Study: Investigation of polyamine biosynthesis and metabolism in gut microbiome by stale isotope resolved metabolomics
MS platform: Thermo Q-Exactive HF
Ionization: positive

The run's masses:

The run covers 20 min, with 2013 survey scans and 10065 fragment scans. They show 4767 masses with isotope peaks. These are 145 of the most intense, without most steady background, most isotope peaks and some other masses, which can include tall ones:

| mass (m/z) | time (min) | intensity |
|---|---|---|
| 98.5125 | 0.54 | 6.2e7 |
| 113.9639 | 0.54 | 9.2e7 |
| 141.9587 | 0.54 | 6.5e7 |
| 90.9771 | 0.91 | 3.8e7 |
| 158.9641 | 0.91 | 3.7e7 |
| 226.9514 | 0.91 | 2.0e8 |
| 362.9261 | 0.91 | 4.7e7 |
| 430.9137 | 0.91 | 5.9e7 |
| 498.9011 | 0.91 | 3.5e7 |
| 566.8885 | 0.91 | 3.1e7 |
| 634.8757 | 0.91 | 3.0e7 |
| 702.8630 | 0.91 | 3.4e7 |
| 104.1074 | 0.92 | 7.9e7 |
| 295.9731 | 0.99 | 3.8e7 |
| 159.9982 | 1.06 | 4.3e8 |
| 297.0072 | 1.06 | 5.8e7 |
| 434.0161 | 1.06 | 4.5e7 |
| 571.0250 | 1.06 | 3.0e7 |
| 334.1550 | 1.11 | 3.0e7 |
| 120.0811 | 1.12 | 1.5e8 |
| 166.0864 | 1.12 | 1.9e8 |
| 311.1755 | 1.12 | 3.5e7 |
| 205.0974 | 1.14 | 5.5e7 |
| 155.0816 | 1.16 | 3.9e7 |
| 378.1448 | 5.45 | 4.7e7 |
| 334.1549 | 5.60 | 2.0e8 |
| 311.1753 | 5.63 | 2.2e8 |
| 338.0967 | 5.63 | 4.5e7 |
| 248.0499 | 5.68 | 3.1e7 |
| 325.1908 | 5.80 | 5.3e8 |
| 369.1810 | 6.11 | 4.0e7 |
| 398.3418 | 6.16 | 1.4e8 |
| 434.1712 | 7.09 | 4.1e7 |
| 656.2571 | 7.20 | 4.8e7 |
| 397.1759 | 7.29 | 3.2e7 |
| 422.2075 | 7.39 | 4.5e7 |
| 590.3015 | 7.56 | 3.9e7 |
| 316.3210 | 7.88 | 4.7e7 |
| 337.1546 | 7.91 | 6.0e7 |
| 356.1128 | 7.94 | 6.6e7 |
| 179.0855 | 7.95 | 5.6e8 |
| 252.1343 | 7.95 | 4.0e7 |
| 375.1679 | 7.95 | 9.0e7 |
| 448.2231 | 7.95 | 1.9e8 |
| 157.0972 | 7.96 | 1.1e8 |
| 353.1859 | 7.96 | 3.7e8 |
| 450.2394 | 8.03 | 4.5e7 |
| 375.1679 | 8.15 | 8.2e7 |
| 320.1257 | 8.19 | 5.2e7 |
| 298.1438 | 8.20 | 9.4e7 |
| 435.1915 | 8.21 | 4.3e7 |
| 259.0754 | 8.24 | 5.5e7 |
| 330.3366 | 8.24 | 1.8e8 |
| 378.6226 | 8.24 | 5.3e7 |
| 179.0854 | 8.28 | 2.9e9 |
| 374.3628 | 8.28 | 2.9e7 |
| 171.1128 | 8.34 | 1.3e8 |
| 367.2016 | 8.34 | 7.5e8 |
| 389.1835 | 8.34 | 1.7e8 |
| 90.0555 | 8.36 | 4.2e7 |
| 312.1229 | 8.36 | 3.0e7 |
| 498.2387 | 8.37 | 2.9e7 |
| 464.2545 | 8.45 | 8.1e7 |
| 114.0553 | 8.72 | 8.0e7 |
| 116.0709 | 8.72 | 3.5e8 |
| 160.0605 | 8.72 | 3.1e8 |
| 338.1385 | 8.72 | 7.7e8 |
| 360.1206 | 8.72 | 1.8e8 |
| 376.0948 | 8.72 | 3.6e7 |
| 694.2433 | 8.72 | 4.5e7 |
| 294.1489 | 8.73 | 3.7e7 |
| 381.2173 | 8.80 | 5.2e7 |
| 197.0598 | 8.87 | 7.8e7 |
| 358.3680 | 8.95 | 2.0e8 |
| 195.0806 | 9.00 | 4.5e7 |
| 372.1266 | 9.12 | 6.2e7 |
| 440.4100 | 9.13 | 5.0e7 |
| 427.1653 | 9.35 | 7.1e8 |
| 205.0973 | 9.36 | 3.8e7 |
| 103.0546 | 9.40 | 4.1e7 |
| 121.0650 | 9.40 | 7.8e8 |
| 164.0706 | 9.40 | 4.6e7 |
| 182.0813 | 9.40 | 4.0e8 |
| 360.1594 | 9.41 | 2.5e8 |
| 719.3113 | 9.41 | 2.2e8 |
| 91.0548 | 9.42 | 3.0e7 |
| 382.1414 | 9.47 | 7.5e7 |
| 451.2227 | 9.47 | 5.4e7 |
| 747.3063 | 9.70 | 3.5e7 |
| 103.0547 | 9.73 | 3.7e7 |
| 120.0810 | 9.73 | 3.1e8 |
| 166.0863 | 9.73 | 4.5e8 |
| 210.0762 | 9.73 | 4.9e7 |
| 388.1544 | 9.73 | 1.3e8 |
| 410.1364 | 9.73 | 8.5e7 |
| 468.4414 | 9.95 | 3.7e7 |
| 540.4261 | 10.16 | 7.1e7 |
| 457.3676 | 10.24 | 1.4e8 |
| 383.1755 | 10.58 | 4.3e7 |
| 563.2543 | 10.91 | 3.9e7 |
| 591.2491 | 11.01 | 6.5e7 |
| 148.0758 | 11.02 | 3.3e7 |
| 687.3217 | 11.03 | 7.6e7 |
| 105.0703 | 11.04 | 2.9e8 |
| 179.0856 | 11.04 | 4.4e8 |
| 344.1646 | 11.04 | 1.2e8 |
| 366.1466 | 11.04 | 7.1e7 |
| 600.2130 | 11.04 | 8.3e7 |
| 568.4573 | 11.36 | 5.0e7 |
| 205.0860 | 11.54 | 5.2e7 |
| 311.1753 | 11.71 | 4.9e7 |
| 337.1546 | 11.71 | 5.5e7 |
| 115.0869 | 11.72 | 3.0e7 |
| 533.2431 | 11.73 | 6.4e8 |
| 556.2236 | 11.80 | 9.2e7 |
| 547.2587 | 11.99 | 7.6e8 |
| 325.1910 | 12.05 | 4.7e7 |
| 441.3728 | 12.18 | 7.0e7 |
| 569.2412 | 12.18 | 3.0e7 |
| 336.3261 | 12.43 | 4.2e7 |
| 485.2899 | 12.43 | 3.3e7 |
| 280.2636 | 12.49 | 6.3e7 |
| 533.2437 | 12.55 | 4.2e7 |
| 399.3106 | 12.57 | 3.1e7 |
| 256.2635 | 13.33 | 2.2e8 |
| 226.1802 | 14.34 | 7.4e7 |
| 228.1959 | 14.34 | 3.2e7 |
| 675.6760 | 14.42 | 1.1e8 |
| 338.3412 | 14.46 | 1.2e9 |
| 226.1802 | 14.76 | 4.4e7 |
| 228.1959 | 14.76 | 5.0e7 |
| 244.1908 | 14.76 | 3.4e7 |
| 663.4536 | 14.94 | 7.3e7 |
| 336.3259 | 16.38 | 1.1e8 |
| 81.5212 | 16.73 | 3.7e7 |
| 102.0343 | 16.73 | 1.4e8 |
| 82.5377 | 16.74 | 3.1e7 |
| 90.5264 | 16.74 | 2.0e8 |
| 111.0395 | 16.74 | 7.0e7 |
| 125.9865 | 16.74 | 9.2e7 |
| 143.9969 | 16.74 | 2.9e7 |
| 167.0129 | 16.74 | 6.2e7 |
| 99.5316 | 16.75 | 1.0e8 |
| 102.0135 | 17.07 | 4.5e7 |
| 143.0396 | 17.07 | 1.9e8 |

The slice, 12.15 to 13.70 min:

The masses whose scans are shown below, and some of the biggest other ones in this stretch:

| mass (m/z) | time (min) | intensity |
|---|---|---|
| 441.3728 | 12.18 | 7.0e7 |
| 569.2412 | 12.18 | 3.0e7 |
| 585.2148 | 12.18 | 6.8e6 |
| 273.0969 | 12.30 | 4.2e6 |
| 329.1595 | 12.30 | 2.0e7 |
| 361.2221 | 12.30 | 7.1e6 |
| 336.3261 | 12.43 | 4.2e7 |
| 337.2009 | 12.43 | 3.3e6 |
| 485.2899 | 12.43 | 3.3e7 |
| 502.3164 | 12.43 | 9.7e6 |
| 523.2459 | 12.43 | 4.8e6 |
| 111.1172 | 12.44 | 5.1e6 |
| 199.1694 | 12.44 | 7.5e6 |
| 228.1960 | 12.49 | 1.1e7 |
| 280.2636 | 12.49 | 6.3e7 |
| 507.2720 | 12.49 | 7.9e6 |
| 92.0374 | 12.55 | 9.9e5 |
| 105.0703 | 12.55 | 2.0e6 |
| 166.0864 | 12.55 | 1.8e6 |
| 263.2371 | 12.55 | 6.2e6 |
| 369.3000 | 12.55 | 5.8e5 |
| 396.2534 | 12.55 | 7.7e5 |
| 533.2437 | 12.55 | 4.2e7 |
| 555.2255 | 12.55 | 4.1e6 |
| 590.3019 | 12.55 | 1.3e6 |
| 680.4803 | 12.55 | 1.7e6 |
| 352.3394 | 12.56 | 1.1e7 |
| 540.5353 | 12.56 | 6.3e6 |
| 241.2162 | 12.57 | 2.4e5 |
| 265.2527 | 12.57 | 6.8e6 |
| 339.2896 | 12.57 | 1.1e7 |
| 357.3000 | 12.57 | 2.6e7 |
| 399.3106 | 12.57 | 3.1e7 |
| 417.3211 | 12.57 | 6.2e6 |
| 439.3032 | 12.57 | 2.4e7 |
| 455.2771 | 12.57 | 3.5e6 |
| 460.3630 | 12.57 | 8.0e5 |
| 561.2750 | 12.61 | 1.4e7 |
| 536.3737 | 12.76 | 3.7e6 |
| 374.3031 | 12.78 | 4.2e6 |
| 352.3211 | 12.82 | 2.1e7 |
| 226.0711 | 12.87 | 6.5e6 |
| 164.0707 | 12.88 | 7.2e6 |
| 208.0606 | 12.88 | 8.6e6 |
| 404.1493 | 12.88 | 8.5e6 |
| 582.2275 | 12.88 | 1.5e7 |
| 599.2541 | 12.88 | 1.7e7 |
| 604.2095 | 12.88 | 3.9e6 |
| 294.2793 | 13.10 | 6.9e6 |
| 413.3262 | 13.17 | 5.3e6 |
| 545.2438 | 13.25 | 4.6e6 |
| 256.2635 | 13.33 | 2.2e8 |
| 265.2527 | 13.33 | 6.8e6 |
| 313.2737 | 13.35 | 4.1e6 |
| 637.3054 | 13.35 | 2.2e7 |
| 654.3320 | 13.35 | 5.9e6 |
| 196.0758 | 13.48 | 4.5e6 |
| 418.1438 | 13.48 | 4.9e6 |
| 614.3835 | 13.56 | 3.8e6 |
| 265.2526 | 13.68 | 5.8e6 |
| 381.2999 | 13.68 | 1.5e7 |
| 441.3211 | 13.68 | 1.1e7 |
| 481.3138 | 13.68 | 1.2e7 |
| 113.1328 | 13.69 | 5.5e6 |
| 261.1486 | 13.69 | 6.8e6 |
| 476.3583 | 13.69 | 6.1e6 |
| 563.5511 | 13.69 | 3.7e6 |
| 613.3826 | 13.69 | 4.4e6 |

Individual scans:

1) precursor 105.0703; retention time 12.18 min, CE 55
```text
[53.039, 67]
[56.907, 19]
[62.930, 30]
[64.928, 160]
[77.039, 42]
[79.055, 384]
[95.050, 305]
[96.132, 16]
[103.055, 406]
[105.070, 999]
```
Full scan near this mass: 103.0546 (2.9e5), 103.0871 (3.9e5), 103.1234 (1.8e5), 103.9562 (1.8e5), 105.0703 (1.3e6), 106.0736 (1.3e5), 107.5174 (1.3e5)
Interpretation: Ion formula C8H9+; adduct and structure open.

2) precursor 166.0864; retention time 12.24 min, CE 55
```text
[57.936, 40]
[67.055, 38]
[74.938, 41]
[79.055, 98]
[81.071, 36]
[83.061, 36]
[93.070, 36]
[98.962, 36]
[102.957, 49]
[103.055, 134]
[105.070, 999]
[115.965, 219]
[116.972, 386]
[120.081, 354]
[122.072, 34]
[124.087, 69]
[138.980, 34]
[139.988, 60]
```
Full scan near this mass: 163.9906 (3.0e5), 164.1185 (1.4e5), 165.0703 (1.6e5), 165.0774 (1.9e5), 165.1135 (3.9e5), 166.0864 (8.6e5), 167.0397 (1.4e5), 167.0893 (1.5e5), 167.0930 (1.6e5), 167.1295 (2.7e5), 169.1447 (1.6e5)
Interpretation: Ion C9H12NO2+, likely [M+H]+ of C9H11NO2; structure open.
Peak assignments: 79.055 C6H7+ | 103.055 C8H7+ | 105.070 C8H9+ | 120.081 C8H10N+

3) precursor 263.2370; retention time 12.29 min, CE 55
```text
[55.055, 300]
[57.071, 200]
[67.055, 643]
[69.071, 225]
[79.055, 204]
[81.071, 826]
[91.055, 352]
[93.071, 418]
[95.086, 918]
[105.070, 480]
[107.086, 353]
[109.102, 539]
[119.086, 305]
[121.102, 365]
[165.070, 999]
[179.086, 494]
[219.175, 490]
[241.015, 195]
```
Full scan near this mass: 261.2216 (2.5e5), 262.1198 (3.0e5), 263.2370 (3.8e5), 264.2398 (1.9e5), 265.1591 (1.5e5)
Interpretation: Small ions: 121.102 C9H13+, 119.086 C9H11+, 109.102 C8H13+, 107.086 C8H11+, 105.070 C8H9+, 95.086 C7H11+, 93.071 C7H9+, 91.055 C7H7+, 81.071 C6H9+, 79.055 C6H7+, 69.071 C5H9+. Often a marker: 91.055 (benzyl or tropylium); isomers are possible. No confident formula. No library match.

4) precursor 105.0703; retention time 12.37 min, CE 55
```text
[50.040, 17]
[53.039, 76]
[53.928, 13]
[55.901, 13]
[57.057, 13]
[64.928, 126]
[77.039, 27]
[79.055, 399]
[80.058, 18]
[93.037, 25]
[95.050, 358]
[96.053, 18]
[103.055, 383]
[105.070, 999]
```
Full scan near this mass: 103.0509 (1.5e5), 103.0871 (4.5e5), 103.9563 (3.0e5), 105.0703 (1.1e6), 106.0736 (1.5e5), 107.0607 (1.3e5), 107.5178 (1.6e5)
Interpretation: Ion formula C8H9+; adduct and structure open. Possibly formed in the source.

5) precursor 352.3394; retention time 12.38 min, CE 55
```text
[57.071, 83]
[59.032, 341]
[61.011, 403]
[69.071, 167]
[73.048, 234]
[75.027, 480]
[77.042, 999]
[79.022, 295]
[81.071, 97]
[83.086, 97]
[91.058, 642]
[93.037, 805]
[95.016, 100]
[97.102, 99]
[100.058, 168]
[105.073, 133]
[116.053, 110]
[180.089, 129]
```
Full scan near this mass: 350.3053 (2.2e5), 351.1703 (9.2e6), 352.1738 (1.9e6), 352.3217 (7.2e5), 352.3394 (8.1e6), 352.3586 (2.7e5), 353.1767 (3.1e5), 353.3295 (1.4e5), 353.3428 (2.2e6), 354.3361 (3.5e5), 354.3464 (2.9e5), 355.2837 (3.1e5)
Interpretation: Small ions: 97.102 C7H13+, 83.086 C6H11+, 81.071 C6H9+, 69.071 C5H9+. No confident formula. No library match.

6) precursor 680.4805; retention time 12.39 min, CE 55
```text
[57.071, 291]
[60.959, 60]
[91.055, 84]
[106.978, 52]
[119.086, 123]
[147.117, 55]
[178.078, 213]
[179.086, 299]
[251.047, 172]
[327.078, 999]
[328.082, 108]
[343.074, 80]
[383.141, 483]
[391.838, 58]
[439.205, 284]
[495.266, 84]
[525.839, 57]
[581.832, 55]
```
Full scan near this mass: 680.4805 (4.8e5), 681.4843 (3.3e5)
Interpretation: Tentative composition C42H67NO4P+.

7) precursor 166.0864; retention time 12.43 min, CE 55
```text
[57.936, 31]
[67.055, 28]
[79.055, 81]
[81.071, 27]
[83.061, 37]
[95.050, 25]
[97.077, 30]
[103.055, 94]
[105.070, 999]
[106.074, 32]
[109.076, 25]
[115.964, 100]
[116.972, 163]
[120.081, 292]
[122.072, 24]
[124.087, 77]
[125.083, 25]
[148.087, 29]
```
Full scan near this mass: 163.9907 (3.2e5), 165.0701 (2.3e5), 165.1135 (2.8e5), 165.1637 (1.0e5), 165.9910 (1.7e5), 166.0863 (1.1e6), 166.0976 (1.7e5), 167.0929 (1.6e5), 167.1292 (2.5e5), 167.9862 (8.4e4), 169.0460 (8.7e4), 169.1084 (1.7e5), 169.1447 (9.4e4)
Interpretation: Ion C9H12NO2+, likely [M+H]+ of C9H11NO2; structure open.
Peak assignments: 79.055 C6H7+ | 103.055 C8H7+ | 105.070 C8H9+ | 120.081 C8H10N+

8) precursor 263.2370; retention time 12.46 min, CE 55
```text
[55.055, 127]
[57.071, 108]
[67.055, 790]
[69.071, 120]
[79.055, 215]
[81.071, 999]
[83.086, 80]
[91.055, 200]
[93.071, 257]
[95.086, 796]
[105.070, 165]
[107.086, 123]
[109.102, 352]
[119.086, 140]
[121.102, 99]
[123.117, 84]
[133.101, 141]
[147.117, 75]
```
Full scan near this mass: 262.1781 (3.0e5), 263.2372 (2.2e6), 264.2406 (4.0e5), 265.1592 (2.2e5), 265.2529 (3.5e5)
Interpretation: Ion formula C18H31O+; adduct and structure open. Likely class: Fatty Acyls.
Peak assignments: 55.055 C4H7+ | 57.071 C4H9+ | 67.055 C5H7+ | 69.071 C5H9+ | 79.055 C6H7+ | 81.071 C6H9+ | 83.086 C6H11+ | 91.055 C7H7+ | 93.071 C7H9+ | 95.086 C7H11+ | 105.070 C8H9+ | 107.086 C8H11+ | 109.102 C8H13+ | 119.086 C9H11+ | 121.102 C9H13+ | 123.117 C9H15+ | 133.101 C10H13+ | 147.117 C11H15+

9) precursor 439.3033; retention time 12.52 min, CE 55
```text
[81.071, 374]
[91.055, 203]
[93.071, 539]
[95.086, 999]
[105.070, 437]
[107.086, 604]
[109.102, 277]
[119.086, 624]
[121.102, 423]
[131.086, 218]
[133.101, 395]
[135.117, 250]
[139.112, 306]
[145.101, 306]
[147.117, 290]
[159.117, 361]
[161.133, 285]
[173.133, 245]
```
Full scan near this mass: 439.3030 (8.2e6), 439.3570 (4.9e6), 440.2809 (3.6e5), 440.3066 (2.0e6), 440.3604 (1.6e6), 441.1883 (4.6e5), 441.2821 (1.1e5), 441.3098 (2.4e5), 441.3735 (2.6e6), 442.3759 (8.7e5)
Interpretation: Ion C23H44NaO6+, likely [M+Na]+ of C23H44O6; structure open. Another ion of the same compound would help confirm this.
Peak assignments: 81.071 C6H9+ | 91.055 C7H7+ | 93.071 C7H9+ | 95.086 C7H11+ | 105.070 C8H9+ | 107.086 C8H11+ | 109.102 C8H13+ | 119.086 C9H11+ | 121.102 C9H13+ | 131.086 C10H11+ | 133.101 C10H13+ | 135.117 C10H15+ | 139.112 C9H15O+ | 145.101 C11H13+ | 147.117 C11H15+ | 159.117 C12H15+ | 161.133 C12H17+ | 173.133 C13H17+

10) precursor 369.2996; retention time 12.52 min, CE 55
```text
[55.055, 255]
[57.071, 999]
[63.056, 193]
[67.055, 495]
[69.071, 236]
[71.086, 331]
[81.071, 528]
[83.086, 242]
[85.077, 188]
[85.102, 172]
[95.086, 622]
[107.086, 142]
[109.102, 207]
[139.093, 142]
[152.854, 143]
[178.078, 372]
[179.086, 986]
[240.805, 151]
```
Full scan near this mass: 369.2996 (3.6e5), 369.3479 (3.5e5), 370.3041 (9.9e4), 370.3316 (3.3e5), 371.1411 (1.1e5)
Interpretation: Tentative composition C22H41O4+.
Peak assignments: 55.055 C4H7+ | 57.071 C4H9+ | 67.055 C5H7+ | 69.071 C5H9+ | 71.086 C5H11+ | 81.071 C6H9+ | 83.086 C6H11+ | 85.102 C6H13+ | 95.086 C7H11+ | 107.086 C8H11+ | 109.102 C8H13+

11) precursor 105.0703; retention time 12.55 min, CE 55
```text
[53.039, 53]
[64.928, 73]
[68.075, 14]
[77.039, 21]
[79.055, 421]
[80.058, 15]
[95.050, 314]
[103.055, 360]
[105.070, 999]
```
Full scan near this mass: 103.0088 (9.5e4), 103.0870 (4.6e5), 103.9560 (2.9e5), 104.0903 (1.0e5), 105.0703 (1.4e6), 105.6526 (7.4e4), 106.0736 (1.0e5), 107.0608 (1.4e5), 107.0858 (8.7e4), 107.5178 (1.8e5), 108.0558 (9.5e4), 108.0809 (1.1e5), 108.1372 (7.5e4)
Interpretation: Ion formula C8H9+; adduct and structure open.

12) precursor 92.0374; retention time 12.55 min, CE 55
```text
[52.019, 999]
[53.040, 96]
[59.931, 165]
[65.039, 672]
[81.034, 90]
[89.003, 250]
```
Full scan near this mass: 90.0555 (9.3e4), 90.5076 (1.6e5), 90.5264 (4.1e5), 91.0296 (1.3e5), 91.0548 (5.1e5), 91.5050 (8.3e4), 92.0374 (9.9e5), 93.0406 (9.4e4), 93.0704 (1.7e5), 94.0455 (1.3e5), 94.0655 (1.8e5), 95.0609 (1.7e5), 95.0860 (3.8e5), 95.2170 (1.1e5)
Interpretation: No confident formula. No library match.

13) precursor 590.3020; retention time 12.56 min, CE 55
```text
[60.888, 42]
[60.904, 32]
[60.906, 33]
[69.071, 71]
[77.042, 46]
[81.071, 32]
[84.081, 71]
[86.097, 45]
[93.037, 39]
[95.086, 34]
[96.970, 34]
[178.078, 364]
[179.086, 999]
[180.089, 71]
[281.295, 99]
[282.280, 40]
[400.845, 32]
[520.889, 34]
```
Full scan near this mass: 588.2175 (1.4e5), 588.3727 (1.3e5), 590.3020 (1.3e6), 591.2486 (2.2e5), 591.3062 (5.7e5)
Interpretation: Tentative composition C37H40N3O4+.
Peak assignments: 69.071 C5H9+ | 84.081 C5H10N+ | 86.097 C5H12N+ | 178.078 C14H10+• | 179.086 C14H11+
Chance of each structure for C37H39N3O4 [M+H]+: CN(CCCNC(=O)OCC1c2ccccc2-c2ccccc21)CCCNC(=O)OCC1c2ccccc2-c2ccccc21 (in silico) 9% | O=C(NCCCCNCCCNC(=O)OCC1c2ccccc2-c2ccccc21)OCC1c2ccccc2-c2ccccc21 (in silico) 5% | NCCCNCCCCN(C(=O)OCC1c2ccccc2-c2ccccc21)C(=O)OCC1c2ccccc2-c2ccccc21 3% | other 83%

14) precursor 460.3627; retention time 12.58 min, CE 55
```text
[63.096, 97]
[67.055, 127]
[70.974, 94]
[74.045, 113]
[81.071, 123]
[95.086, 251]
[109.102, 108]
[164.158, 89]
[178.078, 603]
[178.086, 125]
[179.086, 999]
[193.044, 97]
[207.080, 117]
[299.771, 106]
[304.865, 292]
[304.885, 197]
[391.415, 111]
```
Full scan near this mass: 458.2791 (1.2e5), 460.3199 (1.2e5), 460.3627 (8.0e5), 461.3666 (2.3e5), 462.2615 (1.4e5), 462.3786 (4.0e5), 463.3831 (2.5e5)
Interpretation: Candidate ion formulas, none certain: C25H50NO6+, score 0.52. Assuming C25H50NO6+: fragments: 179.086 C14H11+, 178.086 C10H12NO2+, 109.102 C8H13+, 95.086 C7H11+, 81.071 C6H9+, 67.055 C5H7+. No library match.

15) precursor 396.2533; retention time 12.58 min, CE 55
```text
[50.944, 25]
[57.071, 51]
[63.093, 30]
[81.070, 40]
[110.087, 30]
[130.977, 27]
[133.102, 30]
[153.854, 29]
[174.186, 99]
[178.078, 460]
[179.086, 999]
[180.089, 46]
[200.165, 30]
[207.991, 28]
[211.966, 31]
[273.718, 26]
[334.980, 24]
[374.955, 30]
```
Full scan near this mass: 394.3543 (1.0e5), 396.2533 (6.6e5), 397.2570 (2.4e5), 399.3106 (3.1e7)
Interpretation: Ion formula C25H34NO3+; adduct and structure open.
Peak assignments: 57.071 C4H9+ | 174.186 C10H24NO+ | 178.078 C14H10+• | 179.086 C14H11+

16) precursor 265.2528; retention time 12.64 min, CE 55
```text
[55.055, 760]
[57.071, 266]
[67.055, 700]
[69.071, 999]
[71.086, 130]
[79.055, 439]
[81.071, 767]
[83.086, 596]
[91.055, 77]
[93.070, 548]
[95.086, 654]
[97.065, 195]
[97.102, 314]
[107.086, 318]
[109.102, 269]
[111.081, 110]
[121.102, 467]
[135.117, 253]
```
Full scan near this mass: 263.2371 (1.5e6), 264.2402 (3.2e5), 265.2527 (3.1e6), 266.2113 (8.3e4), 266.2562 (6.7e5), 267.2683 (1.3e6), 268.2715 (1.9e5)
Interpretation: Ion formula C18H33O+; adduct and structure open.
Peak assignments: 55.055 C4H7+ | 57.071 C4H9+ | 67.055 C5H7+ | 69.071 C5H9+ | 71.086 C5H11+ | 79.055 C6H7+ | 81.071 C6H9+ | 83.086 C6H11+ | 91.055 C7H7+ | 93.070 C7H9+ | 95.086 C7H11+ | 97.065 C6H9O+ | 97.102 C7H13+ | 107.086 C8H11+ | 109.102 C8H13+ | 111.081 C7H11O+ | 121.102 C9H13+ | 135.117 C10H15+

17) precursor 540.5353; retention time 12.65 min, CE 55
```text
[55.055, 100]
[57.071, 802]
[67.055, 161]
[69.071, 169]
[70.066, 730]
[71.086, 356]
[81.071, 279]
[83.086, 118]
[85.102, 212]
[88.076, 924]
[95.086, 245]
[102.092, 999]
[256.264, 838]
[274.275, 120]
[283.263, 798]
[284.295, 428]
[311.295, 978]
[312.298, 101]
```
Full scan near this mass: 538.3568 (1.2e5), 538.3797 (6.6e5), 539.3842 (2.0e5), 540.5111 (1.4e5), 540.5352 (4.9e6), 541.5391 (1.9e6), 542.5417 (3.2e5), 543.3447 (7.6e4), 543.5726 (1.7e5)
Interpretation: Ion formula C34H70NO3+; adduct and structure open. Likely class: Fatty Acyls.
Peak assignments: 55.055 C4H7+ | 57.071 C4H9+ | 67.055 C5H7+ | 69.071 C5H9+ | 70.066 C4H8N+ | 71.086 C5H11+ | 81.071 C6H9+ | 83.086 C6H11+ | 85.102 C6H13+ | 88.076 C4H10NO+ | 95.086 C7H11+ | 102.092 C5H12NO+ | 256.264 C16H34NO+ | 274.275 C16H36NO2+ | 283.263 C18H35O2+ | 284.295 C18H38NO+

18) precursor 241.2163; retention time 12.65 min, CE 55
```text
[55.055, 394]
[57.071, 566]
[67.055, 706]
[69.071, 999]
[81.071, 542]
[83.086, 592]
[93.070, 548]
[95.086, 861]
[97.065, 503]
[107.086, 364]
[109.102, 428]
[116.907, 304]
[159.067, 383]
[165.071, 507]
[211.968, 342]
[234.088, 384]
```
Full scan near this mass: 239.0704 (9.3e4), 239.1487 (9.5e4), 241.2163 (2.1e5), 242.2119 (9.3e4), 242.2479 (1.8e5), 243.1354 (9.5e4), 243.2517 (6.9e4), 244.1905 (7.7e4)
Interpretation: Ion C15H29O2+, likely [M+H]+ of C15H28O2; structure open.
Peak assignments: 55.055 C4H7+ | 57.071 C4H9+ | 67.055 C5H7+ | 69.071 C5H9+ | 81.071 C6H9+ | 83.086 C6H11+ | 93.070 C7H9+ | 95.086 C7H11+ | 97.065 C6H9O+ | 107.086 C8H11+ | 109.102 C8H13+

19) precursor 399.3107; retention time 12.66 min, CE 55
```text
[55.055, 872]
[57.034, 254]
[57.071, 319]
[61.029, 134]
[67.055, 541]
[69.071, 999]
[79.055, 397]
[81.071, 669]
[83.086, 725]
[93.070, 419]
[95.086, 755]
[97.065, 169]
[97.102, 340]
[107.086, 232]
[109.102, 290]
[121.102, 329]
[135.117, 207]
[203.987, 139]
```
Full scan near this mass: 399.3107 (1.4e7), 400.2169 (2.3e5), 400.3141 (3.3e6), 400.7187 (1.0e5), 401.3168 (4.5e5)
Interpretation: Ion C23H43O5+, likely [M+H]+ of C23H42O5; structure open.
Peak assignments: 55.055 C4H7+ | 57.034 C3H5O+ | 57.071 C4H9+ | 61.029 C2H5O2+ | 67.055 C5H7+ | 69.071 C5H9+ | 79.055 C6H7+ | 81.071 C6H9+ | 83.086 C6H11+ | 93.070 C7H9+ | 95.086 C7H11+ | 97.065 C6H9O+ | 97.102 C7H13+ | 107.086 C8H11+ | 109.102 C8H13+ | 121.102 C9H13+ | 135.117 C10H15+

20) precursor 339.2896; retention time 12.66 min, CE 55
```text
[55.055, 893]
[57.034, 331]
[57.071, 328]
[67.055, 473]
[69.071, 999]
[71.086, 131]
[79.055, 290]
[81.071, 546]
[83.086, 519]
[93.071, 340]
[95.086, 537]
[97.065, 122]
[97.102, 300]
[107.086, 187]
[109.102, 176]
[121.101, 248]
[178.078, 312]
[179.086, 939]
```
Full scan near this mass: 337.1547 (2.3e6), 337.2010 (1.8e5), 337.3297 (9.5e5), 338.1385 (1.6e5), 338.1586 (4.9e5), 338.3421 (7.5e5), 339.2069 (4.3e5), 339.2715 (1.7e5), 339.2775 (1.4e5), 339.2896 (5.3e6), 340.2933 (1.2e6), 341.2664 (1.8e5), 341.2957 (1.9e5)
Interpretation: Ion C21H39O3+, likely [M+H-H2O]+ of C21H40O4; structure open.
Peak assignments: 55.055 C4H7+ | 57.034 C3H5O+ | 57.071 C4H9+ | 67.055 C5H7+ | 69.071 C5H9+ | 71.086 C5H11+ | 79.055 C6H7+ | 81.071 C6H9+ | 83.086 C6H11+ | 93.071 C7H9+ | 95.086 C7H11+ | 97.065 C6H9O+ | 97.102 C7H13+ | 107.086 C8H11+ | 109.102 C8H13+ | 121.101 C9H13+

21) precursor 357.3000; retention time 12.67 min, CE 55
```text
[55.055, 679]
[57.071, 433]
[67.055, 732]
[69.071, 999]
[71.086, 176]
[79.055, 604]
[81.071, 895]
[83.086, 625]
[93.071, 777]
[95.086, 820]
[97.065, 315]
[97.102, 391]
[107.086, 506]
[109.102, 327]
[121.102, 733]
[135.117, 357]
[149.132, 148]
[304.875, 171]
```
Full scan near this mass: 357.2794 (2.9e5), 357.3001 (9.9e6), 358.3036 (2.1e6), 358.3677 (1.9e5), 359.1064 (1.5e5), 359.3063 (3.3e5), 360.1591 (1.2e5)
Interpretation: Comes out with scan 20, and the two masses fit one molecule, C21H40O4, as [M+H-H2O]+ there and [M+H]+ here. Lipid MG 18:1 (C21H40O4, [M+H]+); chains and positions are not fixed.
Peak assignments: 55.055 C4H7+ | 57.071 C4H9+ | 67.055 C5H7+ | 69.071 C5H9+ | 71.086 C5H11+ | 79.055 C6H7+ | 81.071 C6H9+ | 83.086 C6H11+ | 93.071 C7H9+ | 95.086 C7H11+ | 97.065 C6H9O+ | 97.102 C7H13+ | 107.086 C8H11+ | 109.102 C8H13+ | 121.102 C9H13+ | 135.117 C10H15+ | 149.132 C11H17+

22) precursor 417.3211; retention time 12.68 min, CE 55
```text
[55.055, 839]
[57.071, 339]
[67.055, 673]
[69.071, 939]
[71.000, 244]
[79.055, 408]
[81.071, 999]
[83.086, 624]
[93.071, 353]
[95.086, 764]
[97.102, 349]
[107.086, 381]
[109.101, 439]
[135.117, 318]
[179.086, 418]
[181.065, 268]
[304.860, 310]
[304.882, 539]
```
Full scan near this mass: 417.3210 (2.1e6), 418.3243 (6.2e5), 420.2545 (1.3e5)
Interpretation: Appears at about the same time as scan 9, and together they fit one molecule, C23H44O6, as [M+Na]+ there and [M+H]+ here. So this ion is probably C23H45O6+.
Peak assignments: 55.055 C4H7+ | 57.071 C4H9+ | 67.055 C5H7+ | 69.071 C5H9+ | 79.055 C6H7+ | 81.071 C6H9+ | 83.086 C6H11+ | 93.071 C7H9+ | 95.086 C7H11+ | 97.102 C7H13+ | 107.086 C8H11+ | 109.101 C8H13+ | 135.117 C10H15+

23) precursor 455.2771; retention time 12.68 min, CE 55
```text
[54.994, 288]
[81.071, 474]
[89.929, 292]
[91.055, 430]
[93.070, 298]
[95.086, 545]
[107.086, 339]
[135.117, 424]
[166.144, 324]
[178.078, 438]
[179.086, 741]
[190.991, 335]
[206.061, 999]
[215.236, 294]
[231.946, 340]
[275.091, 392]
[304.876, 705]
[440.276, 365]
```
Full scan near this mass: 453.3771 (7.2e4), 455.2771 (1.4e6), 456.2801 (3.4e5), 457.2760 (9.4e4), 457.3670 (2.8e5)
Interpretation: Appears at about the same time as scan 9, and the two masses fit one molecule, C23H44O6, as [M+Na]+ there and [M+K]+ here. The ion is then C23H44KO6+.

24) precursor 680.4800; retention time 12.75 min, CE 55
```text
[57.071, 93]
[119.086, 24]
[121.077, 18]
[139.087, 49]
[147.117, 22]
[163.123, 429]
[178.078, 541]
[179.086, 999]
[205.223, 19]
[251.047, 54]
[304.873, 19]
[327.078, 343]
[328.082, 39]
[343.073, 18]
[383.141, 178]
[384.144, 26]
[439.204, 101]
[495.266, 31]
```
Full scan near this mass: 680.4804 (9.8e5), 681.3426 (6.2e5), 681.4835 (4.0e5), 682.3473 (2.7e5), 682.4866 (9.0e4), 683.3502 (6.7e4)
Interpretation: Tentative composition C42H67NO4P+. Likely class: Organic phosphoric acids and derivatives. A better scan would help confirm this.
Peak assignments: 57.071 C4H9+ | 179.086 C14H11+ | 439.204 C26H32O4P+

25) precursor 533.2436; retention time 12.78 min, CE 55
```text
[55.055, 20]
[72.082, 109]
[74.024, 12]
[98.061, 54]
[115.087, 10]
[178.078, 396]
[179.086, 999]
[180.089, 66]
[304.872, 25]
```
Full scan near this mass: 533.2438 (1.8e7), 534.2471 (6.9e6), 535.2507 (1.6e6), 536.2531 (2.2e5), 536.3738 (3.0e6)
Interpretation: Ion formula C34H33N2O4+; adduct and structure open.
Peak assignments: 72.082 C4H10N+ | 98.061 C5H8NO+ | 178.078 C14H10+• | 179.086 C14H11+

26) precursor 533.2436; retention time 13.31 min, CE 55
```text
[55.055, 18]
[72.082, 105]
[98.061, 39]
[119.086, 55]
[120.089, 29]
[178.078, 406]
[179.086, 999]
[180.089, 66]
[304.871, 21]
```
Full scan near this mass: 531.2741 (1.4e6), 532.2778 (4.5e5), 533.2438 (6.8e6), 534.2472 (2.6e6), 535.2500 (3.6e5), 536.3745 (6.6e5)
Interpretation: Ion C34H33N2O4+, likely [M+H]+ of C34H32N2O4; structure open.
Peak assignments: 72.082 C4H10N+ | 119.086 C9H11+ | 178.078 C14H10+• | 179.086 C14H11+
Chance of each structure for C34H32N2O4 [M+H]+: O=C(NCCCCNC(=O)OCC1c2ccccc2-c2ccccc21)OCC1c2ccccc2-c2ccccc21 (in silico) 23% | other 77%

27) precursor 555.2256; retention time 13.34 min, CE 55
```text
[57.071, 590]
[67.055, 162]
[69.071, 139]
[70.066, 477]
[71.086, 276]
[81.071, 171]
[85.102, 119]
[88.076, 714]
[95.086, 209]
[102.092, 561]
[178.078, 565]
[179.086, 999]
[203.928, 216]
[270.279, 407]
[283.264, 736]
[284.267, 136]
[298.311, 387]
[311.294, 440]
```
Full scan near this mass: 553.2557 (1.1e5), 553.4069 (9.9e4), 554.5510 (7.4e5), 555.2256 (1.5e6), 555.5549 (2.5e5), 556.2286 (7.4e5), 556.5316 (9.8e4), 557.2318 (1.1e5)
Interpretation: Appears at about the same time as scan 26, and the two masses fit one molecule, C34H32N2O4, as [M+H]+ there and [M+Na]+ here. So this ion is probably C34H32N2NaO4+.
Peak assignments: 57.071 C4H9+ | 67.055 C5H7+ | 69.071 C5H9+ | 70.066 C4H8N+ | 71.086 C5H11+ | 81.071 C6H9+ | 85.102 C6H13+ | 88.076 C4H10NO+ | 95.086 C7H11+ | 102.092 C5H12NO+ | 178.078 C14H10+• | 179.086 C14H11+

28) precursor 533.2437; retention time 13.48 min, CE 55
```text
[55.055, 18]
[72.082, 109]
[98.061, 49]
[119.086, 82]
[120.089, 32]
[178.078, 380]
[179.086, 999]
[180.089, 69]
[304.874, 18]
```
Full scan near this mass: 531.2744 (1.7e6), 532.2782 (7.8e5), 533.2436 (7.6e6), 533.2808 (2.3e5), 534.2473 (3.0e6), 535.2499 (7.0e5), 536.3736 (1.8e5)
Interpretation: Ion formula C34H33N2O4+; adduct and structure open.
Peak assignments: 72.082 C4H10N+ | 98.061 C5H8NO+ | 119.086 C9H11+ | 178.078 C14H10+• | 179.086 C14H11+

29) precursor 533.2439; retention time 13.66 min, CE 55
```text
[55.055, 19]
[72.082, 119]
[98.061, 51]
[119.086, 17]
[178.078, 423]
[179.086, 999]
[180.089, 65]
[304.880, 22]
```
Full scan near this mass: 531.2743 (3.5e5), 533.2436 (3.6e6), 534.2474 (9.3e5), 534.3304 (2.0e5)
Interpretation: Ion C34H33N2O4+, likely [M+H]+ of C34H32N2O4; structure open.
Peak assignments: 72.082 C4H10N+ | 98.061 C5H8NO+ | 178.078 C14H10+• | 179.086 C14H11+
Chance of each structure for C34H32N2O4 [M+H]+: O=C(NCCCCNC(=O)OCC1c2ccccc2-c2ccccc21)OCC1c2ccccc2-c2ccccc21 (in silico) 23% | other 77%

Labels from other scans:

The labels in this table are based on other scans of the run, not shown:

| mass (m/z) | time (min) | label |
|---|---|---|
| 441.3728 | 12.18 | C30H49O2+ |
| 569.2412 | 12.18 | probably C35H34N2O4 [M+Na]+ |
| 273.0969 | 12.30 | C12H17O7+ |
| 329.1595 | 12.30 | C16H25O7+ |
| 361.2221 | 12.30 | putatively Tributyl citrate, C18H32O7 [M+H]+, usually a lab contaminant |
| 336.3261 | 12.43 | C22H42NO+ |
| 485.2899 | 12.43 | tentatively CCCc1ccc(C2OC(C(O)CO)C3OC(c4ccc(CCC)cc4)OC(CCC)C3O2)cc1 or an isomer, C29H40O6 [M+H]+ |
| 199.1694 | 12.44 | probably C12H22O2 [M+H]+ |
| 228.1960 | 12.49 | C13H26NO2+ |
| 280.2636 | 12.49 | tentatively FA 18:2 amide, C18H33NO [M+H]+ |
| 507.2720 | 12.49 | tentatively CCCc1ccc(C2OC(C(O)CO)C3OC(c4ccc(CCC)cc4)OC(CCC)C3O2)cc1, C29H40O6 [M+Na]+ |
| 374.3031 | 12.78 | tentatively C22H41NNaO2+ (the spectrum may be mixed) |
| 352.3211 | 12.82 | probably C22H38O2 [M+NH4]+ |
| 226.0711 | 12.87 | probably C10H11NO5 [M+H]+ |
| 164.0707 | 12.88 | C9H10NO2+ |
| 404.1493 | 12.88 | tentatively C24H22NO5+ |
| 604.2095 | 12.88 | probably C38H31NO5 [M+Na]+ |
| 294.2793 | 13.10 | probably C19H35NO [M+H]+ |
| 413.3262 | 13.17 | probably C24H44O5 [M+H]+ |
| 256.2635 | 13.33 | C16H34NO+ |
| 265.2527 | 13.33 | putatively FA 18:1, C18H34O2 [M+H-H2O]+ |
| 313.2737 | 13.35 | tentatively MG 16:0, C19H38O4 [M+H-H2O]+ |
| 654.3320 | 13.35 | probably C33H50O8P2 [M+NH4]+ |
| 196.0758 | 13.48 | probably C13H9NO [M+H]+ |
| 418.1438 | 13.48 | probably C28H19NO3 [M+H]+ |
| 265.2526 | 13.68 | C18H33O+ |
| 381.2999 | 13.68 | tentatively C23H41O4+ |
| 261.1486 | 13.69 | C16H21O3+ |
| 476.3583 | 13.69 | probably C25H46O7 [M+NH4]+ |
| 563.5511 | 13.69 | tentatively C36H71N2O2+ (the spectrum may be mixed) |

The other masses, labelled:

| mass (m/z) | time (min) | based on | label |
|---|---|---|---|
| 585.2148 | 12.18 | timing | probably [M+K]+ of the molecule that gives 569.2412 (C35H34N2O4) |
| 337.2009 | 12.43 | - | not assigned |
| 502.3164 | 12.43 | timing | probably [M+NH4]+ of the molecule that gives 485.2899 (C29H40O6) |
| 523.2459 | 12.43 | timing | probably [M+K]+ of the molecule that gives 485.2899 (C29H40O6) |
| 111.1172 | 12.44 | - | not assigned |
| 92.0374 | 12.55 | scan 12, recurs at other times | not assigned (perhaps background, or a peak's tail) |
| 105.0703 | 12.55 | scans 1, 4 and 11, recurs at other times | probably C8H9+ (perhaps background, or a peak's tail) |
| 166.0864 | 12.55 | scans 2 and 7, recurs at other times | probably C9H11NO2 [M+H]+ (perhaps background, or a peak's tail) |
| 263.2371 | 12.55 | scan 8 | C18H31O+ |
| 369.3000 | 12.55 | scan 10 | tentatively C22H41O4+ |
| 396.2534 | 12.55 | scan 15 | C25H34NO3+ |
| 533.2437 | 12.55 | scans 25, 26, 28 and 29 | probably C34H32N2O4 [M+H]+ |
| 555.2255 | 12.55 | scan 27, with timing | probably [M+Na]+ of the molecule that gives 533.2437 (C34H32N2O4) |
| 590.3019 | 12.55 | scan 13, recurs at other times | tentatively C37H40N3O4+ (perhaps background, or a peak's tail) |
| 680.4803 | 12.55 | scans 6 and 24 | tentatively C42H67NO4P+ |
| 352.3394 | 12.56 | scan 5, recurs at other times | not assigned (perhaps background, or a peak's tail) |
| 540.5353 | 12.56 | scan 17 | C34H70NO3+ |
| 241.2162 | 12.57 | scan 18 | probably C15H28O2 [M+H]+ |
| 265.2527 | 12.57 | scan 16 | C18H33O+ |
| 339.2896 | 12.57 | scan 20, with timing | probably [M+H-H2O]+ of the molecule that gives 357.3000 (MG 18:1) |
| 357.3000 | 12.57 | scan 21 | MG 18:1, C21H40O4 [M+H]+ |
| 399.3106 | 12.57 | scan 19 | probably C23H42O5 [M+H]+ |
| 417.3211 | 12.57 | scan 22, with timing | probably [M+H]+ of the molecule that gives 439.3032 (C23H44O6) |
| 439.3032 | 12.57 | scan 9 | probably C23H44O6 [M+Na]+ |
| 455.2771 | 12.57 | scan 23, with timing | probably [M+K]+ of the molecule that gives 439.3032 (C23H44O6) |
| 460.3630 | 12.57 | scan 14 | not assigned |
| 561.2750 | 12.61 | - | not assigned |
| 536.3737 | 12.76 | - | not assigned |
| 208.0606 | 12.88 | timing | probably [M+H-H2O]+ of the molecule that gives 226.0711 (C10H11NO5) |
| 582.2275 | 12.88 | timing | probably [M+H]+ of the molecule that gives 604.2095 (C38H31NO5) |
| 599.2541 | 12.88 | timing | probably [M+NH4]+ of the molecule that gives 604.2095 (C38H31NO5) |
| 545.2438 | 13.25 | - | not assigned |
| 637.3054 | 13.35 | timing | probably [M+H]+ of the molecule that gives 654.3320 (C33H50O8P2) |
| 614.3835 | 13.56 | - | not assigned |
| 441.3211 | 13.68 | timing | probably [M+H-H2O]+ of the molecule that gives 476.3583 (C25H46O7) |
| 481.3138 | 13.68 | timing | probably [M+Na]+ of the molecule that gives 476.3583 (C25H46O7) |
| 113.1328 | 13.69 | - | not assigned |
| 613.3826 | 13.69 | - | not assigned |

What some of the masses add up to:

- At 12.18 min, 2 masses probably come from one molecule, C35H34N2O4: 569.2412 [M+Na]+ and 585.2148 [M+K]+.
- At 12.43 min, 3 masses probably come from one molecule, tentatively CCCc1ccc(C2OC(C(O)CO)C3OC(c4ccc(CCC)cc4)OC(CCC)C3O2)cc1 or an isomer (C29H40O6): 485.2899 [M+H]+, 502.3164 [M+NH4]+ and 523.2459 [M+K]+.
- At 12.55 min, 2 masses probably come from one molecule, C34H32N2O4: 533.2437 [M+H]+ and 555.2255 [M+Na]+.
- At 12.57 min, 2 masses probably come from one molecule, MG 18:1 (C21H40O4): 357.3000 [M+H]+ and 339.2896 [M+H-H2O]+.
- At 12.57 min, 3 masses probably come from one molecule, C23H44O6: 439.3032 [M+Na]+, 417.3211 [M+H]+ and 455.2771 [M+K]+.
- At 12.87 min, 2 masses probably come from one molecule, C10H11NO5: 226.0711 [M+H]+ and 208.0606 [M+H-H2O]+.
- At 12.88 min, 3 masses probably come from one molecule, C38H31NO5: 604.2095 [M+Na]+, 582.2275 [M+H]+ and 599.2541 [M+NH4]+.
- At 13.35 min, 2 masses probably come from one molecule, C33H50O8P2: 654.3320 [M+NH4]+ and 637.3054 [M+H]+.
- At 13.69 min, 3 masses probably come from one molecule, C25H46O7: 476.3583 [M+NH4]+, 481.3138 [M+Na]+ and 441.3211 [M+H-H2O]+.